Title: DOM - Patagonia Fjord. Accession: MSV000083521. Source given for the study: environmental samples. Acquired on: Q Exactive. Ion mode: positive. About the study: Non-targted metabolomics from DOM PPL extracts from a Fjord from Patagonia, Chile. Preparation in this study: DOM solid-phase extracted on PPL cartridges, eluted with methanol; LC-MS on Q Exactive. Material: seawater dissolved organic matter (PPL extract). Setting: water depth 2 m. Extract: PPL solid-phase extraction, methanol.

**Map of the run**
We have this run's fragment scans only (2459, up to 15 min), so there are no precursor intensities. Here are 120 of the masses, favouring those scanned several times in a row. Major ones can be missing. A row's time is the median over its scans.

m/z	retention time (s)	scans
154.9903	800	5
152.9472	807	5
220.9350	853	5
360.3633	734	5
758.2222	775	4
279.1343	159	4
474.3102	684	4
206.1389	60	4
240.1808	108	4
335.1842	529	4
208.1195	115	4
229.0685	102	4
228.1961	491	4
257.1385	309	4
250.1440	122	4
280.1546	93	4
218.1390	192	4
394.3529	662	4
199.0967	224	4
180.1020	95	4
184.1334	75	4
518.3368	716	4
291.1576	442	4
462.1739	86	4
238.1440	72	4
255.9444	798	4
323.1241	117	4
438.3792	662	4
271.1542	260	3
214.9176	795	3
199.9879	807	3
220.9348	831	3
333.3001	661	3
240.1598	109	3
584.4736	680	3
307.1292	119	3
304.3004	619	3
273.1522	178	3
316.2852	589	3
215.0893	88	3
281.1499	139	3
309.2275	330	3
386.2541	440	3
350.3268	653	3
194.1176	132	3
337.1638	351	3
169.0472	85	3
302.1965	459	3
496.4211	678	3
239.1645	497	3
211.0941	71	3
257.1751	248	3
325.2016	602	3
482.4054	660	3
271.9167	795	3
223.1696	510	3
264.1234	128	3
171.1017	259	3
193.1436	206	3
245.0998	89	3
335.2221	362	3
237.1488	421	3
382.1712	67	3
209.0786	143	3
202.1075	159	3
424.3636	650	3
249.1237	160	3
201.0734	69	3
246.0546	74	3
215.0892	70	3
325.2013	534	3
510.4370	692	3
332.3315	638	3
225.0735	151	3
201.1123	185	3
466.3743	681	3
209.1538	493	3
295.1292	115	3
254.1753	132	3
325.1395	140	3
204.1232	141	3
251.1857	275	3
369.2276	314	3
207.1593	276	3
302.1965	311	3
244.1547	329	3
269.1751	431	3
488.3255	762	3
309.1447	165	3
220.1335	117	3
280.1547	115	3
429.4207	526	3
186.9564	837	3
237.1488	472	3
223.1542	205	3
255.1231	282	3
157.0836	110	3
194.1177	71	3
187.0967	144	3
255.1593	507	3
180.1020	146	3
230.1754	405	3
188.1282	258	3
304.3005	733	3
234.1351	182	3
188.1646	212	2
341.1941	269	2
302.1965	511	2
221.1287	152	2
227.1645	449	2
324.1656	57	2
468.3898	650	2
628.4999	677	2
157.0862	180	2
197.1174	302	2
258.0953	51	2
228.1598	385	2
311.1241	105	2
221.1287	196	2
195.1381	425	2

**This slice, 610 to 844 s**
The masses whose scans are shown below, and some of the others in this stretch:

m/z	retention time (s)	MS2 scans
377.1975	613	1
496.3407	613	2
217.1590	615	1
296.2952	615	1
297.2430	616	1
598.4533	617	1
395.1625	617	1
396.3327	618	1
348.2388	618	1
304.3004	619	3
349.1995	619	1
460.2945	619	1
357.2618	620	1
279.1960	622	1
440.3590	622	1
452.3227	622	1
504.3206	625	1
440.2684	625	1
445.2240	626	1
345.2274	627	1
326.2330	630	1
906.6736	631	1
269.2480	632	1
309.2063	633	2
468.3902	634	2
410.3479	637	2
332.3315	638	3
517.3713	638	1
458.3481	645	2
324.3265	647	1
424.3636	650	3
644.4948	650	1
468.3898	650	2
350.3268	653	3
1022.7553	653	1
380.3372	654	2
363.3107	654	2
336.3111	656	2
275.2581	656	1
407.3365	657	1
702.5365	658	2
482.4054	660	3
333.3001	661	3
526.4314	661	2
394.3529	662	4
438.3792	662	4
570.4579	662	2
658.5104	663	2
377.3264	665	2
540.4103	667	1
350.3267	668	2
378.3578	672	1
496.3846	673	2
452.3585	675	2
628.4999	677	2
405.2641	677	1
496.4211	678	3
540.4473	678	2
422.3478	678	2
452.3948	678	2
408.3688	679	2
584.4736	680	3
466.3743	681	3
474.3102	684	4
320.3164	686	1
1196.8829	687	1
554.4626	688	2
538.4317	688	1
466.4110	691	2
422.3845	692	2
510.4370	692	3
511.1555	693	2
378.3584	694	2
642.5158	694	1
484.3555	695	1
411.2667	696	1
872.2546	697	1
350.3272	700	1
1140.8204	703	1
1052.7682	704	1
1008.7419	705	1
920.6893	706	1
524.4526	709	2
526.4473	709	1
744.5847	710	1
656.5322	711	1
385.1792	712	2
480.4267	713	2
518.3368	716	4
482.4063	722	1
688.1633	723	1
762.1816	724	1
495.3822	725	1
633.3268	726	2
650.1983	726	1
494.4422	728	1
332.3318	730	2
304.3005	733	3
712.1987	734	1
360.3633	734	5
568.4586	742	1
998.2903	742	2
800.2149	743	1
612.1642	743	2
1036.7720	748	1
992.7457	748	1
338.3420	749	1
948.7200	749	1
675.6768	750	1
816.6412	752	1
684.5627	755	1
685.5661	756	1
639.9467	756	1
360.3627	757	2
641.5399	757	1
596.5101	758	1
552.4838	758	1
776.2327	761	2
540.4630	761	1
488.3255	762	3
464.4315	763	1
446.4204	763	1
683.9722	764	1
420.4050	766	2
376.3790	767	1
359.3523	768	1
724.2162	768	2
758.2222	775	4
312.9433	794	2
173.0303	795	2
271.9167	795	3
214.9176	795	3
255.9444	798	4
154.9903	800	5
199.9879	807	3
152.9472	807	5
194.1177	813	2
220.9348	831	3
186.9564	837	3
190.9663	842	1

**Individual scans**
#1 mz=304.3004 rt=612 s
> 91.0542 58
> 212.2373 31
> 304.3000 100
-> Benzododecinium, CCCCCCCCCCCC[N+](C)(C)Cc1ccccc1 or a close isomer (C21H38N, [M]+). Class: Benzene and substituted derivatives.
Annotated peaks: 91.0542 C7H7+; 212.2373 C14H30N+ loss of C7H8; 304.3000 C21H38N+ precursor

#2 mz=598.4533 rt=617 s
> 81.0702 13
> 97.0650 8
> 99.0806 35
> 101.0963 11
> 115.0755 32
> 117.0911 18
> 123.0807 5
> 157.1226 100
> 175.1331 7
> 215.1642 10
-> C30H64NO10+; most likely C30H60O10 as [M+NH4]+. No structure assigned. Class: Organooxygen compounds.
Annotated peaks: 81.0702 C6H9+; 97.0650 C6H9O+; 99.0806 C6H11O+; 101.0963 C6H13O+; 115.0755 C6H11O2+; 117.0911 C6H13O2+; 157.1226 C9H17O2+; 175.1331 C9H19O3+; 215.1642 C12H23O3+
Ranked candidates for C30H60O10 [M+NH4]+: C=CCOCC(C)OCC(C)OCC(C)OCC(C)OCC(C)OCC(C)OCC(C)OCC(C)OCC(C)O (in silico) (0.16); C=CCOC(C)COC(C)COC(C)COC(C)COC(C)COC(C)COC(C)COC(C)COC(C)CO (in silico) (0.04); 1,5,9,13,17,21,25,29,33,37-decaoxacyclotetracontane, C1COCCCOCCCOCCCOCCCOCCCOCCCOCCCOCCCOCCCOC1 (0.03); other (0.77)

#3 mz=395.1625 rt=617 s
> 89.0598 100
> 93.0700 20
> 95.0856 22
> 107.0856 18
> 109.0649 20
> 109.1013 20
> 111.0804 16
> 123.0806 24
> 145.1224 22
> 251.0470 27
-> Formula candidates: C20H28O6P+, score 0.30. Fragments with one fitting formula: 145.1224 C8H17O2+, 111.0804 C7H11O+, 109.1013 C8H13+, 109.0649 C7H9O+, 107.0856 C8H11+, 95.0856 C7H11+, 93.0700 C7H9+, 89.0598 C4H9O2+.

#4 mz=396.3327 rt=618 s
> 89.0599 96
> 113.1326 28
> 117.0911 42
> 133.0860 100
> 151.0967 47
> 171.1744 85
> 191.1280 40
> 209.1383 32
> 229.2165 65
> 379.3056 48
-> Tentative composition C20H46NO6+.
Annotated peaks: 89.0599 C4H9O2+; 113.1326 C8H17+; 117.0911 C6H13O2+; 151.0967 C6H15O4+; 171.1744 C11H23O+; 191.1280 C9H19O4+; 209.1383 C9H21O5+; 379.3056 C20H43O6+ loss of NH3
Ranked candidates for C20H42O6 [M+NH4]+: 2-[2-[2-[2-(2-decoxyethoxy)ethoxy]ethoxy]ethoxy]ethanol, CCCCCCCCCCOCCOCCOCCOCCOCCO (0.19); CCCCCCCCCCC(O)COCCOCCOCCOCCO (0.06); CC(C)CCCCCCCOCCOCCOCCOCCOCCO (0.05); CCCCCC(CCCC)OCCOCCOCCOCCOCCO (0.04); other (0.66)

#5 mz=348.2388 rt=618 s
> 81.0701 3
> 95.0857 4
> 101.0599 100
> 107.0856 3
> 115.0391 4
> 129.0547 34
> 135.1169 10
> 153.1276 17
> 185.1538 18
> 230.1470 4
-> Tentatively 6-(5-hexoxy-5-oxopentanoyl)oxyhexanoic acid, CCCCCCOC(=O)CCCC(=O)OCCCCCC(=O)O or a related isomer (C17H30O6, [M+NH4]+). Class: Fatty Acyls.
Annotated peaks: 101.0599 C5H9O2+; 129.0547 C6H9O3+; 135.1169 C10H15+; 153.1276 C10H17O+; 185.1538 C11H21O2+

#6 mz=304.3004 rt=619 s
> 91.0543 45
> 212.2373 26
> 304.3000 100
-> Benzododecinium, CCCCCCCCCCCC[N+](C)(C)Cc1ccccc1 or a close isomer (C21H38N, [M]+). Class: Benzene and substituted derivatives.
Annotated peaks: 91.0543 C7H7+; 212.2373 C14H30N+ loss of C7H8; 304.3000 C21H38N+ precursor

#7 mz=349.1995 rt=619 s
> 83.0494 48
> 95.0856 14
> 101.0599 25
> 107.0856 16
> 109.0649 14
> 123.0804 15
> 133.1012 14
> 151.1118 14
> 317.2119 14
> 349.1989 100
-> C18H30NaO5+; most likely C18H30O5 as [M+Na]+. No structure assigned. This ion alone may not settle the call.
Annotated peaks: 83.0494 C5H7O+; 95.0856 C7H11+; 101.0599 C5H9O2+; 107.0856 C8H11+; 109.0649 C7H9O+; 151.1118 C10H15O+; 349.1989 C18H30NaO5+ precursor

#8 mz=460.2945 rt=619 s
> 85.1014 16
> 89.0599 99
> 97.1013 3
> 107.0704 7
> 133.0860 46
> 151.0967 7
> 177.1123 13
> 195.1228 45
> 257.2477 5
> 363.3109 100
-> Likely CCCCCCCCCCCCOCCOCCOCCOCCOS(=O)(=O)O or a close isomer (C20H42O8S, [M+NH4]+). Class: Organic sulfuric acids and derivatives.
Annotated peaks: 85.1014 C6H13+; 89.0599 C4H9O2+; 107.0704 C4H11O3+; 151.0967 C6H15O4+; 177.1123 C8H17O4+; 195.1228 C8H19O5+; 257.2477 C16H33O2+; 363.3109 C20H43O5+ loss of H3NO3S

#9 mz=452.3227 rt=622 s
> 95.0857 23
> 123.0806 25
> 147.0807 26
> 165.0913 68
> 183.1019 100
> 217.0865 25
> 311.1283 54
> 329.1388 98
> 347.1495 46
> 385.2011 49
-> Fragments with one fitting formula: 165.0913 C10H13O2+, 95.0857 C7H11+.

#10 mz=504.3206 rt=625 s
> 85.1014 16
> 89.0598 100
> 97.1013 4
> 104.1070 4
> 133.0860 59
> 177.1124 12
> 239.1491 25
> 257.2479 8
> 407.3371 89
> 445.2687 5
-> Likely C12-alkyl-5-ethoxy-sulfate, CCCCCCCCCCCCOCCOCCOCCOCCOCCOS(=O)(=O)O or a close isomer (C22H46O9S, [M+NH4]+). Class: Organic sulfuric acids and derivatives.
Annotated peaks: 85.1014 C6H13+; 89.0598 C4H9O2+; 97.1013 C7H13+; 177.1124 C8H17O4+; 239.1491 C10H23O6+; 257.2479 C16H33O2+; 407.3371 C22H47O6+ loss of H3NO3S

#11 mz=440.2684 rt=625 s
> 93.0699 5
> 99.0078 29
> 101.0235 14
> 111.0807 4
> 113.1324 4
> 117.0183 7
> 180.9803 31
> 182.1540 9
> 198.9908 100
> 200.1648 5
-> Tentatively Docusate, CCCCC(CC)COC(=O)CC(C(=O)OCC(CC)CCCC)S(=O)(=O)O (C20H38O7S, [M+NH4]+). Class: Fatty Acyls.
Annotated peaks: 93.0699 C7H9+; 99.0078 C4H3O3+; 101.0235 C4H5O3+; 111.0807 C7H11O+; 113.1324 C8H17+; 117.0183 C4H5O4+; 180.9803 C4H5O6S+; 182.1540 C11H20NO+; 198.9908 C4H7O7S+; 200.1648 C11H22NO2+
Ranked candidates for C20H38O7S [M+NH4]+: Docusate, CCCCC(CC)COC(=O)CC(C(=O)OCC(CC)CCCC)S(=O)(=O)O (0.62); 1,4-di(octan-3-yloxy)-1,4-dioxobutane-2-sulfonic acid, CCCCCC(CC)OC(=O)CC(C(=O)OC(CC)CCCCC)S(=O)(=O)O (0.04); 1,4-dioctoxy-1,4-dioxobutane-2-sulfonic acid, CCCCCCCCOC(=O)CC(C(=O)OCCCCCCCC)S(=O)(=O)O (0.03); other (0.31)

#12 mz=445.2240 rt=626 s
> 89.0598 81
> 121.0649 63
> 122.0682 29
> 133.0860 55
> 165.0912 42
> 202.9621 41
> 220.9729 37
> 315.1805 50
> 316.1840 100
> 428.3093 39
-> Comes out with scan 11, and together they fit one molecule, C20H38O7S, as [M+NH4]+ there and [M+Na]+ here. Tentatively Docusate, CCCCC(CC)COC(=O)CC(C(=O)OCC(CC)CCCC)S(=O)(=O)O or a related isomer (C20H38O7S, [M+Na]+). A better scan would help confirm this.
Annotated peaks: 89.0598 C4H9O2+; 121.0649 C8H9O+; 165.0912 C10H13O2+; 202.9621 C4H4NaO6S+; 220.9729 C4H6NaO7S+; 315.1805 C16H27O6+
Ranked candidates for C20H38O7S [M+Na]+: Docusate, CCCCC(CC)COC(=O)CC(C(=O)OCC(CC)CCCC)S(=O)(=O)O (0.25); 1,4-di(octan-3-yloxy)-1,4-dioxobutane-2-sulfonic acid, CCCCCC(CC)OC(=O)CC(C(=O)OC(CC)CCCCC)S(=O)(=O)O (0.04); 1,4-di(octan-2-yloxy)-1,4-dioxobutane-2-sulfonic acid, CCCCCCC(C)OC(=O)CC(C(=O)OC(C)CCCCCC)S(=O)(=O)O (0.03); CCCCCC(C)(C)OC(=O)CC(C(=O)OC(C)(C)CCCCC)S(=O)(=O)O (0.03); other (0.65)

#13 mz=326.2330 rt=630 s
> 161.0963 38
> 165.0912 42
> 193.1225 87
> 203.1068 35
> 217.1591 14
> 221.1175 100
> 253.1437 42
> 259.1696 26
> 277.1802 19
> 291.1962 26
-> C18H32NO4+; most likely C18H28O4 as [M+NH4]+. No structure assigned.
Annotated peaks: 161.0963 C11H13O+; 165.0912 C10H13O2+; 193.1225 C12H17O2+; 217.1591 C15H21O+; 253.1437 C14H21O4+ loss of C4H11N; 259.1696 C17H23O2+; 277.1802 C17H25O3+; 291.1962 C18H27O3+ loss of H2O + NH3

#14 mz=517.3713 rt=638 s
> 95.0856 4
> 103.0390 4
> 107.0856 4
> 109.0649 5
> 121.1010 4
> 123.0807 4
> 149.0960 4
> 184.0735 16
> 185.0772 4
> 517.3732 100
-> Fragments with one fitting formula: 149.0960 C10H13O+, 109.0649 C7H9O+, 107.0856 C8H11+, 103.0390 C4H7O3+, 95.0856 C7H11+.

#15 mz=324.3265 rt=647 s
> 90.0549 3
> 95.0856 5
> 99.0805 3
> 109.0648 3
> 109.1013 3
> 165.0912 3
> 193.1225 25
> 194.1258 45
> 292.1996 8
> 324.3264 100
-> Fragments with one fitting formula: 109.1013 C8H13+, 109.0648 C7H9O+, 99.0805 C6H11O+, 95.0856 C7H11+, 90.0549 C3H8NO2+.

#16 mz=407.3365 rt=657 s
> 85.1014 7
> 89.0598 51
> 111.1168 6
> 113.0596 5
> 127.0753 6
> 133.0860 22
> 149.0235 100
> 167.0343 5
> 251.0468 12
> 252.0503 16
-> Composition C22H47O6+; not identified further.

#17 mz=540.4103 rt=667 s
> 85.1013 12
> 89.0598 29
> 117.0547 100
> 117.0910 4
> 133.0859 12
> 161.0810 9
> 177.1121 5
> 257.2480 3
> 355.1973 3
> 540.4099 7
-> Likely CCCCCCCCCCCCOCCOCCOCCOCCOCCOCCOCC(=O)OC or a close isomer (C27H54O9, [M+NH4]+). Class: Carboxylic acids and derivatives.
Annotated peaks: 85.1013 C6H13+; 89.0598 C4H9O2+; 117.0547 C5H9O3+; 161.0810 C7H13O4+; 177.1121 C8H17O4+; 540.4099 C27H58NO9+ precursor

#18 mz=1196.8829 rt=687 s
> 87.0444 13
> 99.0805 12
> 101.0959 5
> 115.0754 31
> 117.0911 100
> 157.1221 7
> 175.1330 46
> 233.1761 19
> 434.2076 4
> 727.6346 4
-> Tentatively CC(O)COC(C)COC(C)COC(C)COC(C)COC(C)COC(C)COC(C)COC(C)COC(C)COC(C)COC(C)COC(C)COC(C)COC(C)COC(C)COC(C)COC(C)COC(C)COC(C)CO (C60H122O21, [M+NH4]+).
Annotated peaks: 87.0444 C4H7O2+; 99.0805 C6H11O+; 101.0959 C6H13O+; 115.0754 C6H11O2+; 117.0911 C6H13O2+; 157.1221 C9H17O2+; 175.1330 C9H19O3+
Ranked candidates for C60H122O21 [M+NH4]+: CC(O)COC(C)COC(C)COC(C)COC(C)COC(C)COC(C)COC(C)COC(C)COC(C)COC(C)COC(C)COC(C)COC(C)COC(C)COC(C)COC(C)COC(C)COC(C)COC(C)CO (0.65); other (0.35)

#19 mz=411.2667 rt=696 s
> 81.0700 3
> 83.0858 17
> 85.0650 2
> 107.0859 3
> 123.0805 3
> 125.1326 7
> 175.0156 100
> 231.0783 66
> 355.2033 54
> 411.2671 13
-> Tentative composition C23H40O4P+.
Annotated peaks: 83.0858 C6H11+; 125.1326 C9H17+; 175.0156 C6H8O4P+; 231.0783 C10H16O4P+; 355.2033 C19H32O4P+ loss of C4H8; 411.2671 C23H40O4P+ precursor
Ranked candidates for C23H39O4P [M+H]+: CCCCOP(=O)(OCCCC)Oc1ccc(C2CCC(CCC)CC2)cc1 (in silico) (0.15); other (0.85)

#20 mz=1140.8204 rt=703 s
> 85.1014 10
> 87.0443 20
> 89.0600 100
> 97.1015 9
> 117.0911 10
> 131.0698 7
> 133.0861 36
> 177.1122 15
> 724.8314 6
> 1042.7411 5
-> Tentatively Polyethylene glycol cetyl ether, CCCCCCCCCCCCCCCCOCCOCCOCCOCCOCCOCCOCCOCCOCCOCCOCCOCCOCCOCCOCCOCCOCCOCCOCCOCCO or a related isomer (C56H114O21, [M+NH4]+).
Annotated peaks: 85.1014 C6H13+; 87.0443 C4H7O2+; 89.0600 C4H9O2+; 97.1015 C7H13+; 117.0911 C6H13O2+; 131.0698 C6H11O3+; 177.1122 C8H17O4+
Ranked candidates for C56H114O21 [M+NH4]+: Polyethylene glycol cetyl ether, CCCCCCCCCCCCCCCCOCCOCCOCCOCCOCCOCCOCCOCCOCCOCCOCCOCCOCCOCCOCCOCCOCCOCCOCCOCCO (0.37); other (0.63)

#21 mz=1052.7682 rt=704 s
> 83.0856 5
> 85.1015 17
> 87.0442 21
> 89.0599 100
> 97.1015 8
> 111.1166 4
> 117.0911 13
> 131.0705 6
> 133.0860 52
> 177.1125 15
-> Tentatively CCCCCCCCCCCCCCCCOCCOCCOCCOCCOCCOCCOCCOCCOCCOCCOCCOCCOCCOCCOCCOCCOCCOCCO or a related isomer (C52H106O19, [M+NH4]+). Class: Organooxygen compounds.
Annotated peaks: 83.0856 C6H11+; 85.1015 C6H13+; 87.0442 C4H7O2+; 89.0599 C4H9O2+; 97.1015 C7H13+; 111.1166 C8H15+; 117.0911 C6H13O2+; 131.0705 C6H11O3+; 177.1125 C8H17O4+

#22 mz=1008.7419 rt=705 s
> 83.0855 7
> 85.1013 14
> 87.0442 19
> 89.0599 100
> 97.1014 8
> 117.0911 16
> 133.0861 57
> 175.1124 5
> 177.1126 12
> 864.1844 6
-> Tentatively CCCCCCCCCCCCCCCCOCCOCCOCCOCCOCCOCCOCCOCCOCCOCCOCCOCCOCCOCCOCCOCCOCCO or a related isomer (C50H102O18, [M+NH4]+).
Annotated peaks: 83.0855 C6H11+; 85.1013 C6H13+; 87.0442 C4H7O2+; 89.0599 C4H9O2+; 97.1014 C7H13+; 117.0911 C6H13O2+; 175.1124 C12H15O+; 177.1126 C8H17O4+

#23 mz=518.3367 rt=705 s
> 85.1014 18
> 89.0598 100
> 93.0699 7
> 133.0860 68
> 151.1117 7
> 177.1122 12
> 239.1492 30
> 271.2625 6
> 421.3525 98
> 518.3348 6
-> Tentatively CCCCCCCCCCCCCOCCOCCOCCOCCOCCOS(=O)(=O)O or a related isomer (C23H48O9S, [M+NH4]+). Class: Organic sulfuric acids and derivatives.
Annotated peaks: 85.1014 C6H13+; 89.0598 C4H9O2+; 93.0699 C7H9+; 151.1117 C10H15O+; 177.1122 C8H17O4+; 239.1492 C10H23O6+; 271.2625 C17H35O2+; 421.3525 C23H49O6+ loss of H3NO3S; 518.3348 C23H52NO9S+ precursor

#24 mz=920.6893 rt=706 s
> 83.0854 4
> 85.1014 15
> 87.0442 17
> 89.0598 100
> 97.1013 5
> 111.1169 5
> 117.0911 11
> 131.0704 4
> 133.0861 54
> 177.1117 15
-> Tentatively CCCCCCCCCCCCCCCCOCCOCCOCCOCCOCCOCCOCCOCCOCCOCCOCCOCCOCCOCCOCCO or a related isomer (C46H94O16, [M+NH4]+). Class: Organooxygen compounds.
Annotated peaks: 83.0854 C6H11+; 85.1014 C6H13+; 87.0442 C4H7O2+; 89.0598 C4H9O2+; 97.1013 C7H13+; 111.1169 C8H15+; 117.0911 C6H13O2+; 131.0704 C6H11O3+; 177.1117 C8H17O4+
Ranked candidates for C46H94O16 [M+NH4]+: CCCCCCCCCCCCCCCCOCCOCCOCCOCCOCCOCCOCCOCCOCCOCCOCCOCCOCCOCCOCCO (0.37); other (0.63)

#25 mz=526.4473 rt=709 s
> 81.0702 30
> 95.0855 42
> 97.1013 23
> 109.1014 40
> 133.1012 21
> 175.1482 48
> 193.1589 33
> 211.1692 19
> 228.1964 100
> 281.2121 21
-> Fragments with one fitting formula: 109.1014 C8H13+, 97.1013 C7H13+, 95.0855 C7H11+, 81.0702 C6H9+.

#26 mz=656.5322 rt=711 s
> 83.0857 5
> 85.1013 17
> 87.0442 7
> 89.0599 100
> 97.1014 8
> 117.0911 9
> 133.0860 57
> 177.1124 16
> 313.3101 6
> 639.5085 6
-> Tentatively CCCCCCCCCCCCCCCCOCCOCCOCCOCCOCCOCCOCCOCCOCCO or a related isomer (C34H70O10, [M+NH4]+). Class: Organooxygen compounds.
Annotated peaks: 83.0857 C6H11+; 85.1013 C6H13+; 87.0442 C4H7O2+; 97.1014 C7H13+; 117.0911 C6H13O2+; 313.3101 C20H41O2+

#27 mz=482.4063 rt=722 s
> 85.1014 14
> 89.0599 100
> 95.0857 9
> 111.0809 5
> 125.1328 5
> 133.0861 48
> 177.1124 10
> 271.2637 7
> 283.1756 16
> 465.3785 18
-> C25H56NO7+; most likely C25H52O7 as [M+NH4]+. No structure assigned. Class: Organooxygen compounds.
Annotated peaks: 85.1014 C6H13+; 95.0857 C7H11+; 111.0809 C7H11O+; 125.1328 C9H17+; 283.1756 C12H27O7+; 465.3785 C25H53O7+ loss of NH3

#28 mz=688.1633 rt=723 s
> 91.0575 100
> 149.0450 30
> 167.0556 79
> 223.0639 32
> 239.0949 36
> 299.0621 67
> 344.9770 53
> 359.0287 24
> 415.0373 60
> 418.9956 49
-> Likely siloxane background ion.

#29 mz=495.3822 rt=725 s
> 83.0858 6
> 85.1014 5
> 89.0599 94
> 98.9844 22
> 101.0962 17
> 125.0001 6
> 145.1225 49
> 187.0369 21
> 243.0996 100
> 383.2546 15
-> Formula candidates: C26H56O6P+, score 0.25; C31H52NaO3+, score 0.17. Fragments with one fitting formula: 145.1225 C8H17O2+, 101.0962 C6H13O+, 89.0599 C4H9O2+, 83.0858 C6H11+.

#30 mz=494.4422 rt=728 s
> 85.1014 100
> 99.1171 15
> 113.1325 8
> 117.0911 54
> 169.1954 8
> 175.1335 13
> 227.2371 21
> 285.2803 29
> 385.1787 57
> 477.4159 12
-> C27H60NO6+; most likely C27H56O6 as [M+NH4]+. No structure assigned. Class: Organooxygen compounds.
Annotated peaks: 85.1014 C6H13+; 99.1171 C7H15+; 113.1325 C8H17+; 117.0911 C6H13O2+; 169.1954 C12H25+; 175.1335 C9H19O3+; 227.2371 C15H31O+; 477.4159 C27H57O6+ loss of NH3
Ranked candidates for C27H56O6 [M+NH4]+: CCCCCCCCCCCCOCC(C)OCC(C)OCC(C)OCC(C)OCC(C)O (in silico) (0.20); CCCCCCCCCCCCOC(C)COC(C)COC(C)COC(C)COC(C)CO (0.07); other (0.73)

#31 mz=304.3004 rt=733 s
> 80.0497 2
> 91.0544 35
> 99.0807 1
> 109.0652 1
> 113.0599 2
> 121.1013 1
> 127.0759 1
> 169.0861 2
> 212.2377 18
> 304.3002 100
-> Benzododecinium, CCCCCCCCCCCC[N+](C)(C)Cc1ccccc1 or a close isomer (C21H38N, [M]+). Class: Benzene and substituted derivatives.
Annotated peaks: 80.0497 C5H6N+; 91.0544 C7H7+; 212.2377 C14H30N+ loss of C7H8; 304.3002 C21H38N+ precursor
Ranked candidates for C21H38N [M]+: Benzododecinium, CCCCCCCCCCCC[N+](C)(C)Cc1ccccc1 (0.47); other (0.53)

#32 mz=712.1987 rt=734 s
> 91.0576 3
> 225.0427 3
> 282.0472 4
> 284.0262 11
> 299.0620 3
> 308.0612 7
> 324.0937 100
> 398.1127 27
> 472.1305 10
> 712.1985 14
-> Formula candidates: C24H42NO21S+, score 0.30.

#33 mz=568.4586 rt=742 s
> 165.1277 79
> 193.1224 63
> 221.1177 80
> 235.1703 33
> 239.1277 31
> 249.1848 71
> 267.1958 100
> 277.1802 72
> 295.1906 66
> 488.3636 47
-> C33H62NO6+; most likely C33H58O6 as [M+NH4]+. No structure assigned.
Annotated peaks: 165.1277 C11H17O+; 193.1224 C12H17O2+; 221.1177 C13H17O3+; 235.1703 C15H23O2+; 239.1277 C13H19O4+; 249.1848 C16H25O2+; 267.1958 C16H27O3+; 277.1802 C17H25O3+; 295.1906 C17H27O4+

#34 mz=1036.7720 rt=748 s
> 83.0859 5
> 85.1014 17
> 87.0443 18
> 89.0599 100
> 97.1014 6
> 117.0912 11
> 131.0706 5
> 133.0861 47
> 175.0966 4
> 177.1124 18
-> C52H110NO18+; most likely C52H106O18 as [M+NH4]+. No structure assigned.
Annotated peaks: 83.0859 C6H11+; 85.1014 C6H13+; 87.0443 C4H7O2+; 89.0599 C4H9O2+; 97.1014 C7H13+; 117.0912 C6H13O2+; 131.0706 C6H11O3+; 177.1124 C8H17O4+
Ranked candidates for C52H106O18 [M+NH4]+: CCCCCCCCCCCCCCCCCCOCCOCCOCCOCCOCCOCCOCCOCCOCCOCCOCCOCCOCCOCCOCCOCCOCCO (0.48); other (0.52)

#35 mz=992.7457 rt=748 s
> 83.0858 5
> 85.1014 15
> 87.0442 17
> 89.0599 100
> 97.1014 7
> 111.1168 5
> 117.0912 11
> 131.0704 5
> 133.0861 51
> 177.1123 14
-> Tentatively CCCCCCCCCCCCCCCCCCOCCOCCOCCOCCOCCOCCOCCOCCOCCOCCOCCOCCOCCOCCOCCOCCO or a related isomer (C50H102O17, [M+NH4]+).
Annotated peaks: 83.0858 C6H11+; 85.1014 C6H13+; 87.0442 C4H7O2+; 89.0599 C4H9O2+; 97.1014 C7H13+; 111.1168 C8H15+; 117.0912 C6H13O2+; 131.0704 C6H11O3+; 177.1123 C8H17O4+

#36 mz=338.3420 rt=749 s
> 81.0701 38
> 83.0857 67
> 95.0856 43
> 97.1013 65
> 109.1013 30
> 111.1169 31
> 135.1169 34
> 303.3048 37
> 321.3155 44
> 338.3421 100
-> Composition C22H44NO+; not identified further. Class: Fatty Acyls. May be an in-source fragment.
Annotated peaks: 81.0701 C6H9+; 83.0857 C6H11+; 95.0856 C7H11+; 97.1013 C7H13+; 109.1013 C8H13+; 111.1169 C8H15+; 135.1169 C10H15+; 303.3048 C22H39+ loss of H2O + NH3; 321.3155 C22H41O+ loss of NH3; 338.3421 C22H44NO+ precursor

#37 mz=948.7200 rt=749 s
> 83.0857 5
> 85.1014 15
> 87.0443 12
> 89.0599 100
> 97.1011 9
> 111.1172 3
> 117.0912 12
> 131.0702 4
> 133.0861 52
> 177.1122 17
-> C48H102NO16+; most likely C48H98O16 as [M+NH4]+. No structure assigned.
Annotated peaks: 83.0857 C6H11+; 85.1014 C6H13+; 87.0443 C4H7O2+; 89.0599 C4H9O2+; 97.1011 C7H13+; 117.0912 C6H13O2+; 177.1122 C8H17O4+
Ranked candidates for C48H98O16 [M+NH4]+: CCCCCCCCCCCCCCCCCCOCCOCCOCCOCCOCCOCCOCCOCCOCCOCCOCCOCCOCCOCCOCCO (0.48); other (0.52)

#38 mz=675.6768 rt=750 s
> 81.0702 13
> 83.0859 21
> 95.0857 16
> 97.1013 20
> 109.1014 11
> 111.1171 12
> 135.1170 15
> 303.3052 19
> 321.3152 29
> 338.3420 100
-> Composition C44H87N2O2+; not identified further. Class: Fatty Acyls.
Annotated peaks: 81.0702 C6H9+; 83.0859 C6H11+; 95.0857 C7H11+; 97.1013 C7H13+; 109.1014 C8H13+; 111.1171 C8H15+; 135.1170 C10H15+; 303.3052 C22H39+; 321.3152 C22H41O+; 338.3420 C22H44NO+

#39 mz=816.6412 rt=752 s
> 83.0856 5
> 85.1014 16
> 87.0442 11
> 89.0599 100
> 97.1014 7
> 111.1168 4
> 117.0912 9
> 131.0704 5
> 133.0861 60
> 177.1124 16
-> C42H90NO13+; most likely C42H86O13 as [M+NH4]+. No structure assigned. Class: Organooxygen compounds.
Annotated peaks: 83.0856 C6H11+; 85.1014 C6H13+; 87.0442 C4H7O2+; 89.0599 C4H9O2+; 97.1014 C7H13+; 111.1168 C8H15+; 117.0912 C6H13O2+; 131.0704 C6H11O3+; 177.1124 C8H17O4+

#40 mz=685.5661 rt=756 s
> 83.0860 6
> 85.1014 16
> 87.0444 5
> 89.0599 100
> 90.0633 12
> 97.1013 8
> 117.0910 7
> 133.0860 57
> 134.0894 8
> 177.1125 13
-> Tentatively CCCCCCCCCCCCCCCCCCOCCOCCOCCOCCOCCOCCOCCOCCOCCO or a related isomer (C36H74O10, [M+NH4]+). Class: Organooxygen compounds. What was isolated is the M+1 isotope of that ion.

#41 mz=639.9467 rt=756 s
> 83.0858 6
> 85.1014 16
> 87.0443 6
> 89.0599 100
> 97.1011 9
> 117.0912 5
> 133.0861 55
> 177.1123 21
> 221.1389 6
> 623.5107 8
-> Fragments with one fitting formula: 117.0912 C6H13O2+, 97.1011 C7H13+, 89.0599 C4H9O2+, 87.0443 C4H7O2+, 85.1014 C6H13+, 83.0858 C6H11+.

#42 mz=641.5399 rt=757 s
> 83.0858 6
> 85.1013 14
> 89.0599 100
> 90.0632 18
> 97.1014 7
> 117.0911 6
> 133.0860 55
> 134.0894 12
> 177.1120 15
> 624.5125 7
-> C34H74NO9+; most likely C34H70O9 as [M+NH4]+. No structure assigned. Class: Organooxygen compounds. What was isolated is the M+1 isotope of that ion.

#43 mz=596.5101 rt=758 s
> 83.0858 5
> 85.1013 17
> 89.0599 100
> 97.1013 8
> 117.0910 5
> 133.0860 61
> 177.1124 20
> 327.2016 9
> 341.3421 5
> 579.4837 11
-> C32H70NO8+; most likely C32H66O8 as [M+NH4]+. No structure assigned. Class: Organooxygen compounds.
Annotated peaks: 83.0858 C6H11+; 85.1013 C6H13+; 97.1013 C7H13+; 117.0910 C6H13O2+; 327.2016 C14H31O8+; 579.4837 C32H67O8+ loss of NH3
Ranked candidates for C32H66O8 [M+NH4]+: CCCCCCCCCCCCCCCCCCOCCOCCOCCOCCOCCOCCOCCO (0.51); other (0.49)

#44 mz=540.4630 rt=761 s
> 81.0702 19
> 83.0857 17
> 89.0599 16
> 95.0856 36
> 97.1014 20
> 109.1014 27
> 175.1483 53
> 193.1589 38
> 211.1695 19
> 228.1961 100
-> Tentative composition C32H62NO5+.
Annotated peaks: 81.0702 C6H9+; 83.0857 C6H11+; 95.0856 C7H11+; 97.1014 C7H13+; 109.1014 C8H13+; 175.1483 C13H19+; 193.1589 C13H21O+; 211.1695 C13H23O2+; 228.1961 C13H26NO2+

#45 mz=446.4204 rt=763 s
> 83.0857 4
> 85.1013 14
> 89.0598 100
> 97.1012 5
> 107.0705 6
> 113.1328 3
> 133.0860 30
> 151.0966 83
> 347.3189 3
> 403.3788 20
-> Composition C26H56NO4+; not identified further. This ion alone may not settle the call.
Annotated peaks: 83.0857 C6H11+; 85.1013 C6H13+; 97.1012 C7H13+; 107.0705 C4H11O3+; 151.0966 C6H15O4+; 403.3788 C24H51O4+ loss of C2H5N

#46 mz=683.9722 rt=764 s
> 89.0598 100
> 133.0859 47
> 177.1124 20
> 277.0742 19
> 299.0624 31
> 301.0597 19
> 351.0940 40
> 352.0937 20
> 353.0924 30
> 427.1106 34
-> Fragments with one fitting formula: 89.0598 C4H9O2+.

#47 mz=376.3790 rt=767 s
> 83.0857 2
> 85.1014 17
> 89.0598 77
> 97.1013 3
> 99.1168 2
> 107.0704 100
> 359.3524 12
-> C22H50NO3+; most likely C22H46O3 as [M+NH4]+. No structure assigned.
Annotated peaks: 85.1014 C6H13+; 107.0704 C4H11O3+; 359.3524 C22H47O3+ loss of NH3
Ranked candidates for C22H46O3 [M+NH4]+: 2-(2-octadecoxyethoxy)ethanol, CCCCCCCCCCCCCCCCCCOCCOCCO (0.42); 2-[2-(16-methylheptadecoxy)ethoxy]ethanol, CC(C)CCCCCCCCCCCCCCCOCCOCCO (0.16); other (0.42)

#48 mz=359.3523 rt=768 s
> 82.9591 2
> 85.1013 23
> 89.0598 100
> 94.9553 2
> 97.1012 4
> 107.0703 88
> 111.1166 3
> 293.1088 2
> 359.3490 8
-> Elutes with scan 47, and together they fit one molecule, C22H46O3, as [M+NH4]+ there and [M+H]+ here. So this ion is probably C22H47O3+.
Annotated peaks: 85.1013 C6H13+; 107.0703 C4H11O3+; 359.3490 C22H47O3+ precursor
Ranked candidates for C22H46O3 [M+H]+: 2-(2-octadecoxyethoxy)ethanol, CCCCCCCCCCCCCCCCCCOCCOCCO (0.42); 2-[2-(16-methylheptadecoxy)ethoxy]ethanol, CC(C)CCCCCCCCCCCCCCCOCCOCCO (0.06); other (0.52)

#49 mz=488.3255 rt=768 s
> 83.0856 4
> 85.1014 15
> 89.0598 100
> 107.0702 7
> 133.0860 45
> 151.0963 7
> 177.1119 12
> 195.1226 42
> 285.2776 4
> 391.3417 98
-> Likely CCCCCCCCCCCCCCOCCOCCOCCOCCOS(=O)(=O)O or a close isomer (C22H46O8S, [M+NH4]+). Class: Organic sulfuric acids and derivatives.
Annotated peaks: 83.0856 C6H11+; 85.1014 C6H13+; 89.0598 C4H9O2+; 107.0702 C4H11O3+; 151.0963 C6H15O4+; 177.1119 C8H17O4+; 195.1226 C8H19O5+; 391.3417 C22H47O5+ loss of H3NO3S

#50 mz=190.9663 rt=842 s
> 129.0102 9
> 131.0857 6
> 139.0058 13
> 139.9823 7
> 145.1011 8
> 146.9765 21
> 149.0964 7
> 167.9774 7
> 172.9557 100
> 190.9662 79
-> C7H5Cl2O2+; most likely C7H4Cl2O2 as [M+H]+. No structure assigned. Class: Benzene and substituted derivatives.
Annotated peaks: 146.9765 C6H5Cl2+ loss of CO2; 172.9557 C7H3Cl2O+ loss of H2O; 190.9662 C7H5Cl2O2+ precursor
Ranked candidates for C7H4Cl2O2 [M+H]+: 2,4-Dichlorobenzoic acid, O=C(O)c1ccc(Cl)cc1Cl (0.38); 2,6-dichlorobenzoic acid, O=C(O)c1c(Cl)cccc1Cl (0.10); 2,5-dichlorobenzoic acid, O=C(O)c1cc(Cl)ccc1Cl (0.09); 3,4-dichlorobenzoic acid, O=C(O)c1ccc(Cl)c(Cl)c1 (0.05); 2,3-dichlorobenzoic acid, O=C(O)c1cccc(Cl)c1Cl (0.05); other (0.33)

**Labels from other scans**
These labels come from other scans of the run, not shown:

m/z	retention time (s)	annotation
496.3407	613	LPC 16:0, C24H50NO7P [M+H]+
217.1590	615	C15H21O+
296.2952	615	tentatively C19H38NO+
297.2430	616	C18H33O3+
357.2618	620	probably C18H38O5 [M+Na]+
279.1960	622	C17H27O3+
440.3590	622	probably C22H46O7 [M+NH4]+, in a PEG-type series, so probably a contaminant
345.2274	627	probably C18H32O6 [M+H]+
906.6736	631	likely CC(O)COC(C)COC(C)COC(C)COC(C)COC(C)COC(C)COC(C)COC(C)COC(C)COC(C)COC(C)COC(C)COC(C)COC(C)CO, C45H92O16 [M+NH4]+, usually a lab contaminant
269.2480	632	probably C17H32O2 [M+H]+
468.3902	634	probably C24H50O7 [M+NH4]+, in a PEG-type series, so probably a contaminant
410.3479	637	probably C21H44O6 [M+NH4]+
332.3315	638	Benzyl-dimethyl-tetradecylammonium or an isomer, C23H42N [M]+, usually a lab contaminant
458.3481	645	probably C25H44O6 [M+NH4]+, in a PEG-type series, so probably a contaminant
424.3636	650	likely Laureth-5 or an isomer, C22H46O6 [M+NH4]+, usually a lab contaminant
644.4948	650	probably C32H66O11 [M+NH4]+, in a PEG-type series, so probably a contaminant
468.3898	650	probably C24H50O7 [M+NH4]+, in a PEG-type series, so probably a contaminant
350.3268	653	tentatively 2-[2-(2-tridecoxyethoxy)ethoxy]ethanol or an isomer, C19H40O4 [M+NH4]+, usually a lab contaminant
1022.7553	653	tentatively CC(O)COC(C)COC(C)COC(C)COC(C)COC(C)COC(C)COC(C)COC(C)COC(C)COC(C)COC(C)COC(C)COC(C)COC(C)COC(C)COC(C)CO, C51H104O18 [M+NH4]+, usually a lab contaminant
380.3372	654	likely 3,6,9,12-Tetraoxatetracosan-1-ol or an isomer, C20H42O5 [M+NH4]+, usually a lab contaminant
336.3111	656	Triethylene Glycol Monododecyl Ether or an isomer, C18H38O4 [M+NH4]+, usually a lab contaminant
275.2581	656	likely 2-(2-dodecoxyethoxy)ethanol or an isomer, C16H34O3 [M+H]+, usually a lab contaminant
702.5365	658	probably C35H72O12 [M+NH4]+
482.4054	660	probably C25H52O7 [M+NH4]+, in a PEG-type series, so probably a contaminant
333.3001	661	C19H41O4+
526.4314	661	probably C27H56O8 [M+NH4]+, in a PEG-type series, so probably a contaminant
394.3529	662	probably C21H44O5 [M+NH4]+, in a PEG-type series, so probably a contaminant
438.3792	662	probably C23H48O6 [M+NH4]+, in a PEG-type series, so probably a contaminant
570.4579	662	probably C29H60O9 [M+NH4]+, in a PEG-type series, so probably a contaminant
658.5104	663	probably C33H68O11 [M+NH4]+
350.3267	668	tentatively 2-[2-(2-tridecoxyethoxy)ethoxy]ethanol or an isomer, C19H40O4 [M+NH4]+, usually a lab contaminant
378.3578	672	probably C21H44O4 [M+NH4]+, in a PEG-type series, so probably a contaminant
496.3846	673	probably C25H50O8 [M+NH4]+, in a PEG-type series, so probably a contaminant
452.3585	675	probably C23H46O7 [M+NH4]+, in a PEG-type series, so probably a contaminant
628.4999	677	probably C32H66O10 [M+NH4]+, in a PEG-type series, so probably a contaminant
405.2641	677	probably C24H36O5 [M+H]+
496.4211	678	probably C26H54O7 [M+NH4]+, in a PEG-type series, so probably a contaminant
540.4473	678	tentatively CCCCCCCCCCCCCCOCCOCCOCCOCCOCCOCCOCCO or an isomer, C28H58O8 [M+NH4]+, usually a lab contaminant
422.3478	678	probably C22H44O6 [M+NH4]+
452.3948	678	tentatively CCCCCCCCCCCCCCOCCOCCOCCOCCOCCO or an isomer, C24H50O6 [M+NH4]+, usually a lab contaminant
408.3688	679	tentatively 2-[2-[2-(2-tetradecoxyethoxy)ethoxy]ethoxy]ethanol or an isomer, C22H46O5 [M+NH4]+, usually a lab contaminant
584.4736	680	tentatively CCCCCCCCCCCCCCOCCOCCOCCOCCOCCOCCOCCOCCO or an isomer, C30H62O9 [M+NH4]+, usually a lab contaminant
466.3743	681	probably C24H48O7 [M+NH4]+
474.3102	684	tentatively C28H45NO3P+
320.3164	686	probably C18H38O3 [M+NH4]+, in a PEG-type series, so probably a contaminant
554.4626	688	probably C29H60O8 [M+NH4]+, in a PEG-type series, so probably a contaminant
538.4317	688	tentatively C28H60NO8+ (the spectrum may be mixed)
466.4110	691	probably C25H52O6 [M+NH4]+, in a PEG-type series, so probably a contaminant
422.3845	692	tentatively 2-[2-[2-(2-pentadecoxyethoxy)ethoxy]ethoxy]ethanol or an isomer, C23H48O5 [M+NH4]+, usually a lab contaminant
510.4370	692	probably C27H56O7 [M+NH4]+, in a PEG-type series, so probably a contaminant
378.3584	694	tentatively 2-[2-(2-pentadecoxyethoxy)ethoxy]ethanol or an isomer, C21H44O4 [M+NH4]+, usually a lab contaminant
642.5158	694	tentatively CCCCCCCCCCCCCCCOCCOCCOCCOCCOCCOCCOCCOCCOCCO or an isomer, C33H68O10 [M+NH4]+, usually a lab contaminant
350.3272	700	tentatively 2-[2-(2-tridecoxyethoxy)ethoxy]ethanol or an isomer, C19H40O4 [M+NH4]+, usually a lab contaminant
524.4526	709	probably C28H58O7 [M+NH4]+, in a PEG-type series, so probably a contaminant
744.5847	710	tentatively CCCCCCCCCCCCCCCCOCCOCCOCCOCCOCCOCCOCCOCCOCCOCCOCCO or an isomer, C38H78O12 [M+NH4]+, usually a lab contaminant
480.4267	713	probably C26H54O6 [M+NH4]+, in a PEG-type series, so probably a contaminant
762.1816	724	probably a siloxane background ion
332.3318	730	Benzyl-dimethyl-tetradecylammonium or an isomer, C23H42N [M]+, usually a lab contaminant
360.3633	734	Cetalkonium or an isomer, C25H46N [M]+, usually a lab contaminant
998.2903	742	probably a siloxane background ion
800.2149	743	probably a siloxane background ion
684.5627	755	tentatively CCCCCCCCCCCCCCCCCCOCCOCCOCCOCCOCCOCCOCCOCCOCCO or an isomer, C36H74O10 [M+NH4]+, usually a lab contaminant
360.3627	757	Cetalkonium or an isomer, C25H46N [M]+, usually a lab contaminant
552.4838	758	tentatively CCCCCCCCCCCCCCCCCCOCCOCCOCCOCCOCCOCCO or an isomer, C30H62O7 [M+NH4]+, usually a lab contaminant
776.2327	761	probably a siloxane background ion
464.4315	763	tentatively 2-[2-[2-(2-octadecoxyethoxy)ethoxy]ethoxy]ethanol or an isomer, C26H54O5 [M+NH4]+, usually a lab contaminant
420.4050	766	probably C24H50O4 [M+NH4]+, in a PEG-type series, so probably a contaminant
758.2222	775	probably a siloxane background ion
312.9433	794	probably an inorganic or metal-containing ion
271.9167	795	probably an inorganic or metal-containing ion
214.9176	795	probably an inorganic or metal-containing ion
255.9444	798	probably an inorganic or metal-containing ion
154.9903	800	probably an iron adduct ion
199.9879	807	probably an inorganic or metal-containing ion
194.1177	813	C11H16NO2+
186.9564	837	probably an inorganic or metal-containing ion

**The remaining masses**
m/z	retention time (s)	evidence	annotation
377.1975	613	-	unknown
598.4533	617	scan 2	probably C30H60O10 [M+NH4]+
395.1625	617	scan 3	unknown
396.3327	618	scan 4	tentatively C20H46NO6+, in a PEG-type series, so probably a contaminant
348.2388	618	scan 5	tentatively 6-(5-hexoxy-5-oxopentanoyl)oxyhexanoic acid or an isomer, C17H30O6 [M+NH4]+, usually a lab contaminant
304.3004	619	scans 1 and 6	Benzododecinium or an isomer, C21H38N [M]+, usually a lab contaminant
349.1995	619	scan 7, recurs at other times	probably C18H30O5 [M+Na]+ (perhaps background, or a peak's tail)
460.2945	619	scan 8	likely CCCCCCCCCCCCOCCOCCOCCOCCOS(=O)(=O)O or an isomer, C20H42O8S [M+NH4]+, usually a lab contaminant
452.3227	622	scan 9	unknown
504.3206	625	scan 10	likely C12-alkyl-5-ethoxy-sulfate or an isomer, C22H46O9S [M+NH4]+, usually a lab contaminant
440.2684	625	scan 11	tentatively Docusate, C20H38O7S [M+NH4]+, usually a lab contaminant
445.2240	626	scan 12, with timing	probably [M+Na]+ of the molecule that gives 440.2684 (tentatively Docusate), usually a lab contaminant
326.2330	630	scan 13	probably C18H28O4 [M+NH4]+
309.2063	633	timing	probably [M+H]+ of the molecule that gives 326.2330 (C18H28O4)
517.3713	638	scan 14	unknown
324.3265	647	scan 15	unknown
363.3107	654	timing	probably [M+H]+ of the molecule that gives 380.3372 (likely 3,6,9,12-Tetraoxatetracosan-1-ol or an isomer), usually a lab contaminant
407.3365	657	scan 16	probably C22H47O6+
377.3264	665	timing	probably [M+H]+ of the molecule that gives 394.3529 (C21H44O5), in a PEG-type series, so probably a contaminant
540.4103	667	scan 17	likely CCCCCCCCCCCCOCCOCCOCCOCCOCCOCCOCC(=O)OC or an isomer, C27H54O9 [M+NH4]+, usually a lab contaminant
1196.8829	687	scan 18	tentatively CC(O)COC(C)COC(C)COC(C)COC(C)COC(C)COC(C)COC(C)COC(C)COC(C)COC(C)COC(C)COC(C)COC(C)COC(C)COC(C)COC(C)COC(C)COC(C)COC(C)CO, C60H122O21 [M+NH4]+, usually a lab contaminant
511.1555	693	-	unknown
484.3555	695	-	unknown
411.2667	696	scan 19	tentatively C23H40O4P+
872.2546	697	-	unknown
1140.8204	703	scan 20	tentatively Polyethylene glycol cetyl ether or an isomer, C56H114O21 [M+NH4]+, usually a lab contaminant
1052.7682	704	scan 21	tentatively CCCCCCCCCCCCCCCCOCCOCCOCCOCCOCCOCCOCCOCCOCCOCCOCCOCCOCCOCCOCCOCCOCCOCCO or an isomer, C52H106O19 [M+NH4]+, usually a lab contaminant
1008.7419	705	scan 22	tentatively CCCCCCCCCCCCCCCCOCCOCCOCCOCCOCCOCCOCCOCCOCCOCCOCCOCCOCCOCCOCCOCCOCCO or an isomer, C50H102O18 [M+NH4]+, usually a lab contaminant
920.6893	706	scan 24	tentatively CCCCCCCCCCCCCCCCOCCOCCOCCOCCOCCOCCOCCOCCOCCOCCOCCOCCOCCOCCOCCO or an isomer, C46H94O16 [M+NH4]+, usually a lab contaminant
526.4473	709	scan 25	unknown
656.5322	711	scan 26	tentatively CCCCCCCCCCCCCCCCOCCOCCOCCOCCOCCOCCOCCOCCOCCO or an isomer, C34H70O10 [M+NH4]+, usually a lab contaminant
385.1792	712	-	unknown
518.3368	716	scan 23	tentatively CCCCCCCCCCCCCOCCOCCOCCOCCOCCOS(=O)(=O)O or an isomer, C23H48O9S [M+NH4]+, usually a lab contaminant
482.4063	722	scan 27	probably C25H52O7 [M+NH4]+, in a PEG-type series, so probably a contaminant
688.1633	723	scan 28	probably a siloxane background ion
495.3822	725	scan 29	unknown
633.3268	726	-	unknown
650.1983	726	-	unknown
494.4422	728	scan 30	probably C27H56O6 [M+NH4]+
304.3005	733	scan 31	Benzododecinium or an isomer, C21H38N [M]+, usually a lab contaminant
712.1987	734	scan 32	unknown
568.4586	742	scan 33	probably C33H58O6 [M+NH4]+
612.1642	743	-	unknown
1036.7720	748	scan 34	probably C52H106O18 [M+NH4]+
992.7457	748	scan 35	tentatively CCCCCCCCCCCCCCCCCCOCCOCCOCCOCCOCCOCCOCCOCCOCCOCCOCCOCCOCCOCCOCCOCCO or an isomer, C50H102O17 [M+NH4]+, usually a lab contaminant
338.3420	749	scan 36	C22H44NO+
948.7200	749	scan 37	probably C48H98O16 [M+NH4]+
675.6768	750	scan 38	C44H87N2O2+
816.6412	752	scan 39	probably C42H86O13 [M+NH4]+
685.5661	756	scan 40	perhaps an isotope peak of C36H78NO10+
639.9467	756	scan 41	unknown
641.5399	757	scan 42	perhaps an isotope peak of C34H74NO9+
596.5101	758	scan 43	probably C32H66O8 [M+NH4]+, in a PEG-type series, so probably a contaminant
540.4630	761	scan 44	tentatively C32H62NO5+
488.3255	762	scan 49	likely CCCCCCCCCCCCCCOCCOCCOCCOCCOS(=O)(=O)O or an isomer, C22H46O8S [M+NH4]+, usually a lab contaminant
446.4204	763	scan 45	probably C26H56NO4+
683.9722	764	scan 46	unknown
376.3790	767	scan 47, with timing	probably [M+NH4]+ of the molecule that gives 359.3523 (C22H46O3)
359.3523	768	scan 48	probably C22H46O3 [M+H]+
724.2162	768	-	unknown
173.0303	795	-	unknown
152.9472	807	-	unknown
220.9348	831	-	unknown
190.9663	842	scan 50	probably C7H4Cl2O2 [M+H]+

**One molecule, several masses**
- At 625 s, 2 masses probably come from one molecule, tentatively Docusate (C20H38O7S), usually a lab contaminant: 440.2684 [M+NH4]+ and 445.2240 [M+Na]+.
- At 630 s, 2 masses probably come from one molecule, C18H28O4: 326.2330 [M+NH4]+ and 309.2063 [M+H]+.
- At 654 s, 2 masses probably come from one molecule, likely 3,6,9,12-Tetraoxatetracosan-1-ol or an isomer (C20H42O5), usually a lab contaminant: 380.3372 [M+NH4]+ and 363.3107 [M+H]+.
- At 662 s, 2 masses probably come from one molecule, C21H44O5, in a PEG-type series, so probably a contaminant: 394.3529 [M+NH4]+ and 377.3264 [M+H]+.
- At 768 s, 2 masses probably come from one molecule, C22H46O3: 359.3523 [M+H]+ and 376.3790 [M+NH4]+.